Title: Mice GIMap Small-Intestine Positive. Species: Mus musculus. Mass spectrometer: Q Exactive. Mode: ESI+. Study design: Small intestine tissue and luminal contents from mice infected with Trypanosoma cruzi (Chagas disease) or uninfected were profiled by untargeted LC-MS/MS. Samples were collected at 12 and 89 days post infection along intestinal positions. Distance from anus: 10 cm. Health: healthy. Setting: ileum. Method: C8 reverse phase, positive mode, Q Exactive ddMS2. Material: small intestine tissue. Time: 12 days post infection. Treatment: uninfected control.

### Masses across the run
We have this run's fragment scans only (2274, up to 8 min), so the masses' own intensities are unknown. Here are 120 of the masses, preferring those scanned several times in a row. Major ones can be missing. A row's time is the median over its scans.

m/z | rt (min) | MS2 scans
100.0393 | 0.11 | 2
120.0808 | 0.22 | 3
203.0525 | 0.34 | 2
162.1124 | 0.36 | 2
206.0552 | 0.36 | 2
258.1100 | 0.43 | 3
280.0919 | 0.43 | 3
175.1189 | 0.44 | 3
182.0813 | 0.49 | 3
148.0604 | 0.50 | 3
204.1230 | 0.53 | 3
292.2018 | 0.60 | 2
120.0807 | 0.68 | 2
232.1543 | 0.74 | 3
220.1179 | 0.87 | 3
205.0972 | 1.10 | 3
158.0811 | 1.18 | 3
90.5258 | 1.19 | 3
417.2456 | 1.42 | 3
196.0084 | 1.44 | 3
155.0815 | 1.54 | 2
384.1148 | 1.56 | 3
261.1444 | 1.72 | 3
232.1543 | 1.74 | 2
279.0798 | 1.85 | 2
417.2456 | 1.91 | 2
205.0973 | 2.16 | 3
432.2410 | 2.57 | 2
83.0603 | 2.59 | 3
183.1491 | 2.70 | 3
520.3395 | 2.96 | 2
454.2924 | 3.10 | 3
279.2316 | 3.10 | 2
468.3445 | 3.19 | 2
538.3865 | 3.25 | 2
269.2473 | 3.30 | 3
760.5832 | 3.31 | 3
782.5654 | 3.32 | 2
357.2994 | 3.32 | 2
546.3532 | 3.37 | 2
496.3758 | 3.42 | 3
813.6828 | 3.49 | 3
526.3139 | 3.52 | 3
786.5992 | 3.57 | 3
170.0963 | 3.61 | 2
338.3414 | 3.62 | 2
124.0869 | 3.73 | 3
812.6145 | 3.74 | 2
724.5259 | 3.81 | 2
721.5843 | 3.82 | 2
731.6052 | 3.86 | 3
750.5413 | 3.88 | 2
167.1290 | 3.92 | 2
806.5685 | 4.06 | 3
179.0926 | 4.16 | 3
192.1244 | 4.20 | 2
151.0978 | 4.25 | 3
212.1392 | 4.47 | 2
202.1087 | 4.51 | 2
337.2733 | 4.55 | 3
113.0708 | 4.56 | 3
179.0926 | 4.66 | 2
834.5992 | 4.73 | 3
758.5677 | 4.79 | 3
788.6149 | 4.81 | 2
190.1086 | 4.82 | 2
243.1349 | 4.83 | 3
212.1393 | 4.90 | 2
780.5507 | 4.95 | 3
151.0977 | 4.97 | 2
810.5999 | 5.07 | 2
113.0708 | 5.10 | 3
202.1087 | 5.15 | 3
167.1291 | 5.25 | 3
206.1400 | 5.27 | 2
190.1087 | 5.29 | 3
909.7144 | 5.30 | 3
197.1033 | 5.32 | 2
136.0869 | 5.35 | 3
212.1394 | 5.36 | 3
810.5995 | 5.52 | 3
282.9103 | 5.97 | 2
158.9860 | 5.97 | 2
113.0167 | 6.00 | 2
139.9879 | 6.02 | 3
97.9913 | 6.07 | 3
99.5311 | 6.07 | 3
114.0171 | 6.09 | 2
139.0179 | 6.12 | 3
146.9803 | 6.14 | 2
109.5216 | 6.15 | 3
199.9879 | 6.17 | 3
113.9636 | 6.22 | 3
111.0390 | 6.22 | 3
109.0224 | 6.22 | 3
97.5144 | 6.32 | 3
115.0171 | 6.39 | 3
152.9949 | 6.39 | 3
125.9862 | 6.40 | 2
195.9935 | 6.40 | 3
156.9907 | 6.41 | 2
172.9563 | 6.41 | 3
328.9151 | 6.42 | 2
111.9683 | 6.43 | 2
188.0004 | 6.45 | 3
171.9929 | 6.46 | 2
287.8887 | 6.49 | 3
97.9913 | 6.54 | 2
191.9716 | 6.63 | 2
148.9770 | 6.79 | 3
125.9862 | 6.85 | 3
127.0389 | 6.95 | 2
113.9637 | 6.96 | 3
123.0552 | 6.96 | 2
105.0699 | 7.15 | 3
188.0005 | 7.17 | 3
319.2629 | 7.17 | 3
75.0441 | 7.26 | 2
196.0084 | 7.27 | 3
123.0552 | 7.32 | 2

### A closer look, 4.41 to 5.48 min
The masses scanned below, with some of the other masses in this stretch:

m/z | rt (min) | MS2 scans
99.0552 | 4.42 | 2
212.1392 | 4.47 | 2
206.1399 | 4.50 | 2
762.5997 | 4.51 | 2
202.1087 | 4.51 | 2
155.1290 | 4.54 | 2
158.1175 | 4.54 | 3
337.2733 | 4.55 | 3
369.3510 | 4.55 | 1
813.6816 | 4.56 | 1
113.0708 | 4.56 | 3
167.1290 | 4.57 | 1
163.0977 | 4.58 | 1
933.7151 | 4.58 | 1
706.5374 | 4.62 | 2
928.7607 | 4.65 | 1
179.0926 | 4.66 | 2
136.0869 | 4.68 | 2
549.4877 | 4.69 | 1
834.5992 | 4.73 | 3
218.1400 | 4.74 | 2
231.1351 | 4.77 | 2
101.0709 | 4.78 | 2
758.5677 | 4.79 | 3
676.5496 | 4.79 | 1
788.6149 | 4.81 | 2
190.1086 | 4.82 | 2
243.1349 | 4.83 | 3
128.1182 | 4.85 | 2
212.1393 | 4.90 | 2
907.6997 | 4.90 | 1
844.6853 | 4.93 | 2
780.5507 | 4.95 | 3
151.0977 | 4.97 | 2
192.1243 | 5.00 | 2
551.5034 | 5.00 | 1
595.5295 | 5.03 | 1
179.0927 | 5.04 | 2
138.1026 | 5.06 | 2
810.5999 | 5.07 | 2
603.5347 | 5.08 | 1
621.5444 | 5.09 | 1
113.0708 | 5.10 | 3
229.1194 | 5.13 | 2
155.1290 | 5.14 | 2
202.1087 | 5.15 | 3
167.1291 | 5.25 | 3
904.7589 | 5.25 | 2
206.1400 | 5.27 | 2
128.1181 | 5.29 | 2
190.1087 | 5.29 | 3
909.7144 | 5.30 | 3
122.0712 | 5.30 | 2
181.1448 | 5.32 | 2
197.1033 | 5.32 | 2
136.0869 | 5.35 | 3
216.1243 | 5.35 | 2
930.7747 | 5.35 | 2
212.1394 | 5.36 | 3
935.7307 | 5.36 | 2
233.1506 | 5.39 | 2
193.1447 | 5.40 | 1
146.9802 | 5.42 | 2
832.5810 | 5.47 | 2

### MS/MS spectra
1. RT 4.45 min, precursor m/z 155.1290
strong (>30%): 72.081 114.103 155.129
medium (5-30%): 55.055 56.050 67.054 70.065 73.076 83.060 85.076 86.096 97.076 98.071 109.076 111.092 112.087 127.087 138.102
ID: The ion is C7H15N4+.
Peak assignments:
- 55.055 C4H7+
- 56.050 C3H6N+ (C4H9N3 lost)
- 67.054 C5H7+ (C2H8N4 lost)
- 70.065 C4H8N+ (C3H7N3 lost)
- 72.081 C4H10N+ (C3H5N3 lost)
- 73.076 C3H9N2+ (C4H6N2 lost)
- 83.060 C4H7N2+ (C3H8N2 lost)
- 85.076 C4H9N2+ (C3H6N2 lost)
- 86.096 C5H12N+ (C2H3N3 lost)
- 97.076 C5H9N2+ (C2H6N2 lost)
- 98.071 C4H8N3+ (C3H7N lost)
- 109.076 C6H9N2+ (CH6N2 lost)
- 111.092 C6H11N2+ (CH4N2 lost)
- 112.087 C5H10N3+ (C2H5N lost)
- 114.103 C5H12N3+ (C2H3N lost)
- 138.102 C7H12N3+ (NH3 lost)
- 155.129 C7H15N4+ precursor

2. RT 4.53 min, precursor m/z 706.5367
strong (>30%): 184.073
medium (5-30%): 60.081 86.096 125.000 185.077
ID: Lipid: PC 30:0 (C38H76NO8P, [M+H]+).
Peak assignments:
- 60.081 C3H10N+
- 86.096 C5H12N+
- 125.000 C2H6O4P+
- 184.073 C5H15NO4P+

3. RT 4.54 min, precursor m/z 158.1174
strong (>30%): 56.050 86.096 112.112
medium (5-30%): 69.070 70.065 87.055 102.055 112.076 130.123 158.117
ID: Likely formula C8H15NO2 ([M+H]+, ion C8H16NO2+). Class: Carboxylic acids and derivatives.
Chance of each structure for C8H15NO2 [M+H]+:
- 2-(ethenylamino)-4-methylpentanoic acid, C=CNC(CC(C)C)C(=O)O, p=0.13
- 2-methyl-4-(2-methylpropyl)-1,3-oxazolidin-5-one, CC(C)CC1NC(C)OC1=O, p=0.04
- none of these, p=0.83
Peak assignments:
- 56.050 C3H6N+
- 69.070 C5H9+ (C3H7NO2 lost)
- 70.065 C4H8N+ (C4H8O2 lost)
- 86.096 C5H12N+ (C3H4O2 lost)
- 102.055 C4H8NO2+ (C4H8 lost)
- 112.076 C6H10NO+ (C2H6O lost)
- 112.112 C7H14N+ (CH2O2 lost)
- 130.123 C7H16NO+ (CO lost)
- 158.117 C8H16NO2+ precursor

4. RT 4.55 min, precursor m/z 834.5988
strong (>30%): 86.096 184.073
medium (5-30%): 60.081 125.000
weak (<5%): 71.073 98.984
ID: phosphatidylcholine; PC 40:6; C48H84NO8P; [M+H]+.
Peak assignments:
- 60.081 C3H10N+
- 86.096 C5H12N+
- 98.984 H4O4P+
- 125.000 C2H6O4P+
- 184.073 C5H15NO4P+

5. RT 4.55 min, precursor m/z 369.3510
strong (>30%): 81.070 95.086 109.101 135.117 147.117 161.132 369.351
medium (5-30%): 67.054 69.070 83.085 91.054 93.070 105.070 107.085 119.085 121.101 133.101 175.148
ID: The ion is C27H45+. Class: Steroids and steroid derivatives.
Peak assignments:
- 67.054 C5H7+
- 69.070 C5H9+
- 81.070 C6H9+
- 83.085 C6H11+
- 91.054 C7H7+
- 93.070 C7H9+
- 95.086 C7H11+
- 105.070 C8H9+
- 107.085 C8H11+
- 109.101 C8H13+
- 119.085 C9H11+
- 121.101 C9H13+
- 133.101 C10H13+
- 135.117 C10H15+
- 147.117 C11H15+
- 161.132 C12H17+
- 175.148 C13H19+
- 369.351 C27H45+ precursor

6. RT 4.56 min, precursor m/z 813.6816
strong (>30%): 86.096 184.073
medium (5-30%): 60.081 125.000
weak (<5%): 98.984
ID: sphingomyelin; SM 42:2;O2; C47H93N2O6P; [M+H]+.
Peak assignments:
- 60.081 C3H10N+
- 86.096 C5H12N+
- 98.984 H4O4P+
- 125.000 C2H6O4P+
- 184.073 C5H15NO4P+

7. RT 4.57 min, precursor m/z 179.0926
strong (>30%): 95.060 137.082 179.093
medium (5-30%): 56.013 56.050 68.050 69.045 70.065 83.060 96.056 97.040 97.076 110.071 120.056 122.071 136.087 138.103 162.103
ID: The ion is C8H11N4O+.
Peak assignments:
- 56.013 C2H2NO+
- 56.050 C3H6N+
- 68.050 C4H6N+
- 69.045 C3H5N2+
- 70.065 C4H8N+
- 83.060 C4H7N2+ (C4H4N2O lost)
- 95.060 C5H7N2+ (C3H4N2O lost)
- 96.056 C4H6N3+ (C4H5NO lost)
- 97.040 C4H5N2O+ (C4H6N2 lost)
- 97.076 C5H9N2+ (C3H2N2O lost)
- 110.071 C5H8N3+ (C3H3NO lost)
- 120.056 C6H6N3+ (C2H5NO lost)
- 122.071 C6H8N3+ (C2H3NO lost)
- 136.087 C7H10N3+ (HNCO lost)
- 137.082 C6H9N4+ (C2H2O lost)
- 179.093 C8H11N4O+ precursor

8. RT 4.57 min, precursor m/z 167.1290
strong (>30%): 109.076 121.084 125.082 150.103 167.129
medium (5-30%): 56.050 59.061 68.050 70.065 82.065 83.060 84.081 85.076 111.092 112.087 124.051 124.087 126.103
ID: The ion is C8H15N4+.
Peak assignments:
- 56.050 C3H6N+
- 59.061 C2H7N2+
- 68.050 C4H6N+ (C4H9N3 lost)
- 70.065 C4H8N+ (C4H7N3 lost)
- 82.065 C5H8N+ (C3H7N3 lost)
- 83.060 C4H7N2+ (C4H8N2 lost)
- 84.081 C5H10N+ (C3H5N3 lost)
- 85.076 C4H9N2+ (C4H6N2 lost)
- 109.076 C6H9N2+ (C2H6N2 lost)
- 111.092 C6H11N2+ (C2H4N2 lost)
- 112.087 C5H10N3+ (C3H5N lost)
- 124.087 C6H10N3+ (C2H5N lost)
- 125.082 C5H9N4+ (C3H6 lost)
- 126.103 C6H12N3+ (C2H3N lost)
- 150.103 C8H12N3+ (NH3 lost)
- 167.129 C8H15N4+ precursor

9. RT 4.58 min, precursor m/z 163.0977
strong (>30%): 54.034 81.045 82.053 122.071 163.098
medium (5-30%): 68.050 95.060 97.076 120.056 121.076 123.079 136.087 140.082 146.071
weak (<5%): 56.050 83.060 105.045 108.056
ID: The ion is C8H11N4+.
Peak assignments:
- 54.034 C3H4N+
- 56.050 C3H6N+
- 68.050 C4H6N+ (C4H5N3 lost)
- 81.045 C4H5N2+ (C4H6N2 lost)
- 83.060 C4H7N2+ (C4H4N2 lost)
- 95.060 C5H7N2+ (C3H4N2 lost)
- 97.076 C5H9N2+ (C3H2N2 lost)
- 105.045 C6H5N2+ (C2H6N2 lost)
- 108.056 C5H6N3+ (C3H5N lost)
- 120.056 C6H6N3+ (C2H5N lost)
- 121.076 C7H9N2+ (CH2N2 lost)
- 122.071 C6H8N3+ (C2H3N lost)
- 123.079 C6H9N3+•
- 136.087 C7H10N3+ (HCN lost)
- 146.071 C8H8N3+ (NH3 lost)
- 163.098 C8H11N4+ precursor

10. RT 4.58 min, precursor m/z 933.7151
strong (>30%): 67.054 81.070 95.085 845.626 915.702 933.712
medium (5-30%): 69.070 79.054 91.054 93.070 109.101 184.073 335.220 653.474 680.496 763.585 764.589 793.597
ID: Tentative composition C57H98NaO8+.
Peak assignments:
- 67.054 C5H7+
- 69.070 C5H9+
- 79.054 C6H7+
- 81.070 C6H9+
- 91.054 C7H7+
- 93.070 C7H9+
- 95.085 C7H11+
- 109.101 C8H13+
- 335.220 C18H32NaO4+
- 653.474 C39H66NaO6+
- 845.626 C52H86NaO7+ (C5H12O lost)
- 915.702 C57H96NaO7+ (H2O lost)
- 933.712 C57H98NaO8+ precursor

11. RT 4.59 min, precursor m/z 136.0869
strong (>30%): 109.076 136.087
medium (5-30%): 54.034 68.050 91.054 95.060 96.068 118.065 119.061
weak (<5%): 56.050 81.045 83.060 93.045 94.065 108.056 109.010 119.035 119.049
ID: The ion is C7H10N3+.
Peak assignments:
- 54.034 C3H4N+ (C4H6N2 lost)
- 56.050 C3H6N+ (C4H4N2 lost)
- 68.050 C4H6N+ (C3H4N2 lost)
- 81.045 C4H5N2+ (C3H5N lost)
- 83.060 C4H7N2+ (C3H3N lost)
- 93.045 C5H5N2+ (C2H5N lost)
- 94.065 C6H8N+ (CH2N2 lost)
- 95.060 C5H7N2+ (C2H3N lost)
- 108.056 C5H6N3+ (C2H4 lost)
- 109.076 C6H9N2+ (HCN lost)
- 119.061 C7H7N2+ (NH3 lost)
- 136.087 C7H10N3+ precursor

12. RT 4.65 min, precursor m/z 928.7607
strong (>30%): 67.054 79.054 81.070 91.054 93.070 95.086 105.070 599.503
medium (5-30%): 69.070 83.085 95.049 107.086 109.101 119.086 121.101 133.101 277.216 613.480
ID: Tentative composition C57H102NO8+.
Peak assignments:
- 67.054 C5H7+
- 69.070 C5H9+
- 79.054 C6H7+
- 81.070 C6H9+
- 83.085 C6H11+
- 91.054 C7H7+
- 93.070 C7H9+
- 95.049 C6H7O+
- 95.086 C7H11+
- 105.070 C8H9+
- 107.086 C8H11+
- 109.101 C8H13+
- 119.086 C9H11+
- 121.101 C9H13+
- 133.101 C10H13+
- 277.216 C18H29O2+
- 599.503 C39H67O4+

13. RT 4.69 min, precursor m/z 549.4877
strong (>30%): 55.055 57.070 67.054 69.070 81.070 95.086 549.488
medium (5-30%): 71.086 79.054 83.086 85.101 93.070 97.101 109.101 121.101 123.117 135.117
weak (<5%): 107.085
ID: Likely formula C35H66O5 ([M+H-H2O]+, ion C35H65O4+).
Peak assignments:
- 55.055 C4H7+
- 57.070 C4H9+
- 67.054 C5H7+
- 69.070 C5H9+
- 71.086 C5H11+
- 79.054 C6H7+
- 81.070 C6H9+
- 83.086 C6H11+
- 85.101 C6H13+
- 93.070 C7H9+
- 95.086 C7H11+
- 97.101 C7H13+
- 107.085 C8H11+
- 109.101 C8H13+
- 121.101 C9H13+
- 123.117 C9H15+
- 135.117 C10H15+
- 549.488 C35H65O4+ precursor

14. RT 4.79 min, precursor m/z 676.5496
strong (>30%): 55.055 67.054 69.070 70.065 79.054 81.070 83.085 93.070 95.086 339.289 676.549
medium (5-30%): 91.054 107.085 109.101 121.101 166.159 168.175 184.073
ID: Level 4: C41H74NO6+.
Peak assignments:
- 55.055 C4H7+
- 67.054 C5H7+
- 69.070 C5H9+
- 70.065 C4H8N+
- 79.054 C6H7+
- 81.070 C6H9+
- 83.085 C6H11+
- 91.054 C7H7+
- 93.070 C7H9+
- 95.086 C7H11+
- 107.085 C8H11+
- 109.101 C8H13+
- 121.101 C9H13+
- 166.159 C11H20N+
- 168.175 C11H22N+
- 339.289 C21H39O3+
- 676.549 C41H74NO6+ precursor

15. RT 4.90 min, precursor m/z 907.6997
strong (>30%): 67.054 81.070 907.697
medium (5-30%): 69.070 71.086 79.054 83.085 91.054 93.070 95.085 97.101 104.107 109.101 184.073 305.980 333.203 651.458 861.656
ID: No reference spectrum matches. Formula: undetermined. Losses from the precursor: C2H6O to 861.656. Low-mass fragments fit 109.101 C8H13+, 104.107 C5H14NO+, 97.101 C7H13+, 95.085 C7H11+, 93.070 C7H9+, 91.054 C7H7+, 83.085 C6H11+, 81.070 C6H9+, 79.054 C6H7+, 71.086 C5H11+, 69.070 C5H9+, 67.054 C5H7+. Commonly read as 104.107 (choline), 91.054 (benzyl or tropylium), though other structures fit.

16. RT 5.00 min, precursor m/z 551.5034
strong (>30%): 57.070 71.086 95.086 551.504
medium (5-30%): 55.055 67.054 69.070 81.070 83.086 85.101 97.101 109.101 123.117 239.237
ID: The ion is C35H67O4+. Class: Glycerolipids.
Peak assignments:
- 55.055 C4H7+
- 57.070 C4H9+
- 67.054 C5H7+
- 69.070 C5H9+
- 71.086 C5H11+
- 81.070 C6H9+
- 83.086 C6H11+
- 85.101 C6H13+
- 95.086 C7H11+
- 97.101 C7H13+
- 109.101 C8H13+
- 123.117 C9H15+
- 239.237 C16H31O+
- 551.504 C35H67O4+ precursor

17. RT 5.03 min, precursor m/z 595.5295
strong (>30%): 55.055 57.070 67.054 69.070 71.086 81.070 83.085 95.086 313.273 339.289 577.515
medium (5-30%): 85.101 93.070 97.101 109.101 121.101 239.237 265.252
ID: Tentative composition C37H71O5+.
Peak assignments:
- 55.055 C4H7+
- 57.070 C4H9+
- 67.054 C5H7+
- 69.070 C5H9+
- 71.086 C5H11+
- 81.070 C6H9+
- 83.085 C6H11+
- 85.101 C6H13+
- 93.070 C7H9+
- 95.086 C7H11+
- 97.101 C7H13+
- 109.101 C8H13+
- 121.101 C9H13+
- 239.237 C16H31O+
- 265.252 C18H33O+
- 313.273 C19H37O3+
- 339.289 C21H39O3+

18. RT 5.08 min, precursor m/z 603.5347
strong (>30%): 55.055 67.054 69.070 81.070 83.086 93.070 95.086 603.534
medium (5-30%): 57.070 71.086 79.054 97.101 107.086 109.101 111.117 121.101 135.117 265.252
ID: The ion is C39H71O4+. Class: Glycerolipids.
Peak assignments:
- 55.055 C4H7+
- 57.070 C4H9+
- 67.054 C5H7+
- 69.070 C5H9+
- 71.086 C5H11+
- 79.054 C6H7+
- 81.070 C6H9+
- 83.086 C6H11+
- 93.070 C7H9+
- 95.086 C7H11+
- 97.101 C7H13+
- 107.086 C8H11+
- 109.101 C8H13+
- 111.117 C8H15+
- 121.101 C9H13+
- 135.117 C10H15+
- 265.252 C18H33O+
- 603.534 C39H71O4+ precursor

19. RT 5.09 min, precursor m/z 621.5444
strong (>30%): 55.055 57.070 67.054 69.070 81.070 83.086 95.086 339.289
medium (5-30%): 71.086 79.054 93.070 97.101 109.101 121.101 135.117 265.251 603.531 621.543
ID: Tentative composition C39H73O5+.
Peak assignments:
- 55.055 C4H7+
- 57.070 C4H9+
- 67.054 C5H7+
- 69.070 C5H9+
- 71.086 C5H11+
- 79.054 C6H7+
- 81.070 C6H9+
- 83.086 C6H11+
- 93.070 C7H9+
- 95.086 C7H11+
- 97.101 C7H13+
- 109.101 C8H13+
- 121.101 C9H13+
- 135.117 C10H15+
- 339.289 C21H39O3+
- 621.543 C39H73O5+ precursor

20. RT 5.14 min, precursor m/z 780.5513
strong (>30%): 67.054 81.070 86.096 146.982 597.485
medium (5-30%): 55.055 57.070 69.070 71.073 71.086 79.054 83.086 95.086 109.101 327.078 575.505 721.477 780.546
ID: Likely formula C42H80NO8P ([M+Na]+, ion C42H80NNaO8P+). Class: Glycerophospholipids.
Peak assignments:
- 55.055 C4H7+
- 57.070 C4H9+
- 67.054 C5H7+
- 69.070 C5H9+
- 71.086 C5H11+
- 79.054 C6H7+
- 81.070 C6H9+
- 83.086 C6H11+
- 86.096 C5H12N+
- 95.086 C7H11+
- 109.101 C8H13+
- 146.982 C2H5NaO4P+
- 575.505 C37H67O4+
- 721.477 C39H71NaO8P+ (C3H9N lost)
- 780.546 C42H80NNaO8P+ precursor

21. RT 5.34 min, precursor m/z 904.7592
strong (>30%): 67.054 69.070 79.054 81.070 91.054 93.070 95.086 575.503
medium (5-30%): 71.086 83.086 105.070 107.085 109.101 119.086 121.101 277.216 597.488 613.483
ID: Tentative composition C55H102NO8+.
Peak assignments:
- 67.054 C5H7+
- 69.070 C5H9+
- 71.086 C5H11+
- 79.054 C6H7+
- 81.070 C6H9+
- 83.086 C6H11+
- 91.054 C7H7+
- 93.070 C7H9+
- 95.086 C7H11+
- 105.070 C8H9+
- 107.085 C8H11+
- 109.101 C8H13+
- 119.086 C9H11+
- 121.101 C9H13+
- 277.216 C18H29O2+
- 575.503 C37H67O4+

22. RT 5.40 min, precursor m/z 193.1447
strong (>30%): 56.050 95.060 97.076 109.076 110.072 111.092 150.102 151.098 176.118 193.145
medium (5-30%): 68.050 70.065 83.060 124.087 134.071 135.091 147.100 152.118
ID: Tentative composition C10H17N4+.
Peak assignments:
- 56.050 C3H6N+
- 68.050 C4H6N+
- 70.065 C4H8N+
- 83.060 C4H7N2+
- 95.060 C5H7N2+ (C5H10N2 lost)
- 97.076 C5H9N2+ (C5H8N2 lost)
- 109.076 C6H9N2+ (C4H8N2 lost)
- 110.072 C5H8N3+ (C5H9N lost)
- 111.092 C6H11N2+ (C4H6N2 lost)
- 124.087 C6H10N3+ (C4H7N lost)
- 134.071 C7H8N3+ (C3H9N lost)
- 135.091 C8H11N2+ (C2H6N2 lost)
- 150.102 C8H12N3+ (C2H5N lost)
- 151.098 C7H11N4+ (C3H6 lost)
- 152.118 C8H14N3+ (C2H3N lost)
- 176.118 C10H14N3+ (NH3 lost)
- 193.145 C10H17N4+ precursor

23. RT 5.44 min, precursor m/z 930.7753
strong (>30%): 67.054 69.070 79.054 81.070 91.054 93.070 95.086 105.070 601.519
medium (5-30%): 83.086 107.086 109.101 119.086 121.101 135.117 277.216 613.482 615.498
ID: Likely formula C57H100O8 ([M+NH4]+, ion C57H104NO8+).
Peak assignments:
- 67.054 C5H7+
- 69.070 C5H9+
- 79.054 C6H7+
- 81.070 C6H9+
- 83.086 C6H11+
- 91.054 C7H7+
- 93.070 C7H9+
- 95.086 C7H11+
- 105.070 C8H9+
- 107.086 C8H11+
- 109.101 C8H13+
- 119.086 C9H11+
- 121.101 C9H13+
- 135.117 C10H15+
- 277.216 C18H29O2+
- 601.519 C39H69O4+
- 613.482 C39H65O5+
- 615.498 C39H67O5+

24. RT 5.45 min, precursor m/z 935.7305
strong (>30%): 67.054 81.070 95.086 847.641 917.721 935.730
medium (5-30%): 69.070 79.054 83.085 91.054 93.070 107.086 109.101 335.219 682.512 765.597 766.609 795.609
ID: Comes out with scan 23, and together they fit one molecule, C57H100O8, as [M+NH4]+ there and [M+Na]+ here. So this ion is probably C57H100NaO8+.
Peak assignments:
- 67.054 C5H7+
- 69.070 C5H9+
- 79.054 C6H7+
- 81.070 C6H9+
- 83.085 C6H11+
- 91.054 C7H7+
- 93.070 C7H9+
- 95.086 C7H11+
- 107.086 C8H11+
- 109.101 C8H13+
- 335.219 C18H32NaO4+
- 682.512 C41H71NaO6+•
- 795.609 C48H84NaO7+
- 847.641 C52H88NaO7+ (C5H12O lost)
- 917.721 C57H98NaO7+ (H2O lost)
- 935.730 C57H100NaO8+ precursor

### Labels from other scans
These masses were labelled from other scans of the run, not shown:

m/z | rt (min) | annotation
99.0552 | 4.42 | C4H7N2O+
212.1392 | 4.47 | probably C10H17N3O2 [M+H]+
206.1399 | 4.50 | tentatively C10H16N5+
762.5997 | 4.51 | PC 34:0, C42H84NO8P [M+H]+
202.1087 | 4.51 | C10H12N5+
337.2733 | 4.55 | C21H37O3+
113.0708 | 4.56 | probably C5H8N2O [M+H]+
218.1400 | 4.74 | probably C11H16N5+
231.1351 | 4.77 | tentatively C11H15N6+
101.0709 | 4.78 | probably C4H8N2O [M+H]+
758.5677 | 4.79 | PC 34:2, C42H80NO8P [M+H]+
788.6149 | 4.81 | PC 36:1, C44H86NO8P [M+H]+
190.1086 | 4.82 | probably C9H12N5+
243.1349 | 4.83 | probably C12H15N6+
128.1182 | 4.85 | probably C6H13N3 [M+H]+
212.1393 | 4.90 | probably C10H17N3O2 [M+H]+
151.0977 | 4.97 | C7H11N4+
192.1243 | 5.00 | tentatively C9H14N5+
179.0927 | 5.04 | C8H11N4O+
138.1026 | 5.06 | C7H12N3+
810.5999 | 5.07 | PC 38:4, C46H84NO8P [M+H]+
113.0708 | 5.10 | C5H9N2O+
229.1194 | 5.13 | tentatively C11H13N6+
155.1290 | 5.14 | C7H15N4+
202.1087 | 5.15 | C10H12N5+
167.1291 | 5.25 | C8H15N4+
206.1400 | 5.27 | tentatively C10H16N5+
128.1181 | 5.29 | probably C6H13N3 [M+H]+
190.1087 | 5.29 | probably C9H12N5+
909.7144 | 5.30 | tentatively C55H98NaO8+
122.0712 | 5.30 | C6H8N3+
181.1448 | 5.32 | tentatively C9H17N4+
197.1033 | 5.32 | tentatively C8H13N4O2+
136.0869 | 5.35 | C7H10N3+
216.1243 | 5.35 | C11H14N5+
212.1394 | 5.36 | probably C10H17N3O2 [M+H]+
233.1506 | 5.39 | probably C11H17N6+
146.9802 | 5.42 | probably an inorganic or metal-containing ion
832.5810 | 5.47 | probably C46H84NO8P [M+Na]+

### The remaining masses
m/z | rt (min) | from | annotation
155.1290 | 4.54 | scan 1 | C7H15N4+
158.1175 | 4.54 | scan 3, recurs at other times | probably C8H15NO2 [M+H]+ (perhaps background, or a peak's tail)
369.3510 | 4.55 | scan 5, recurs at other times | C27H45+ (perhaps background, or a peak's tail)
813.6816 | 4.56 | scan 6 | SM 42:2;O2, C47H93N2O6P [M+H]+
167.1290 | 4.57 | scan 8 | C8H15N4+
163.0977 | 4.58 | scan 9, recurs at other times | C8H11N4+ (perhaps background, or a peak's tail)
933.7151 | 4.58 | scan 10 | tentatively C57H98NaO8+
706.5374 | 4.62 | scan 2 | PC 30:0, C38H76NO8P [M+H]+
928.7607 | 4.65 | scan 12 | tentatively C57H102NO8+
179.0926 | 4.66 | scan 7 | C8H11N4O+
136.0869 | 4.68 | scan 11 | C7H10N3+
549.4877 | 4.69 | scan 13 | probably C35H66O5 [M+H-H2O]+
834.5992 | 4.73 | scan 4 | PC 40:6, C48H84NO8P [M+H]+
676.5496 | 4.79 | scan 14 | C41H74NO6+
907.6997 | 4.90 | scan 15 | unlabelled
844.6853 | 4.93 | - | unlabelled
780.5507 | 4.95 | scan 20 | probably C42H80NO8P [M+Na]+
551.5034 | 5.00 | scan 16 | C35H67O4+
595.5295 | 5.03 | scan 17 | tentatively C37H71O5+
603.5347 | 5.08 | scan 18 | C39H71O4+
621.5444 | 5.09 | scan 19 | tentatively C39H73O5+
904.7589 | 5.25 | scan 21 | tentatively C55H102NO8+
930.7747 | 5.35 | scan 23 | probably C57H100O8 [M+NH4]+
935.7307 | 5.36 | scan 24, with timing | probably [M+Na]+ of the molecule that gives 930.7747 (C57H100O8)
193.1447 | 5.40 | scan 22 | tentatively C10H17N4+

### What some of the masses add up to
- At 5.35 min, 2 masses probably come from one molecule, C57H100O8: 930.7747 [M+NH4]+ and 935.7307 [M+Na]+.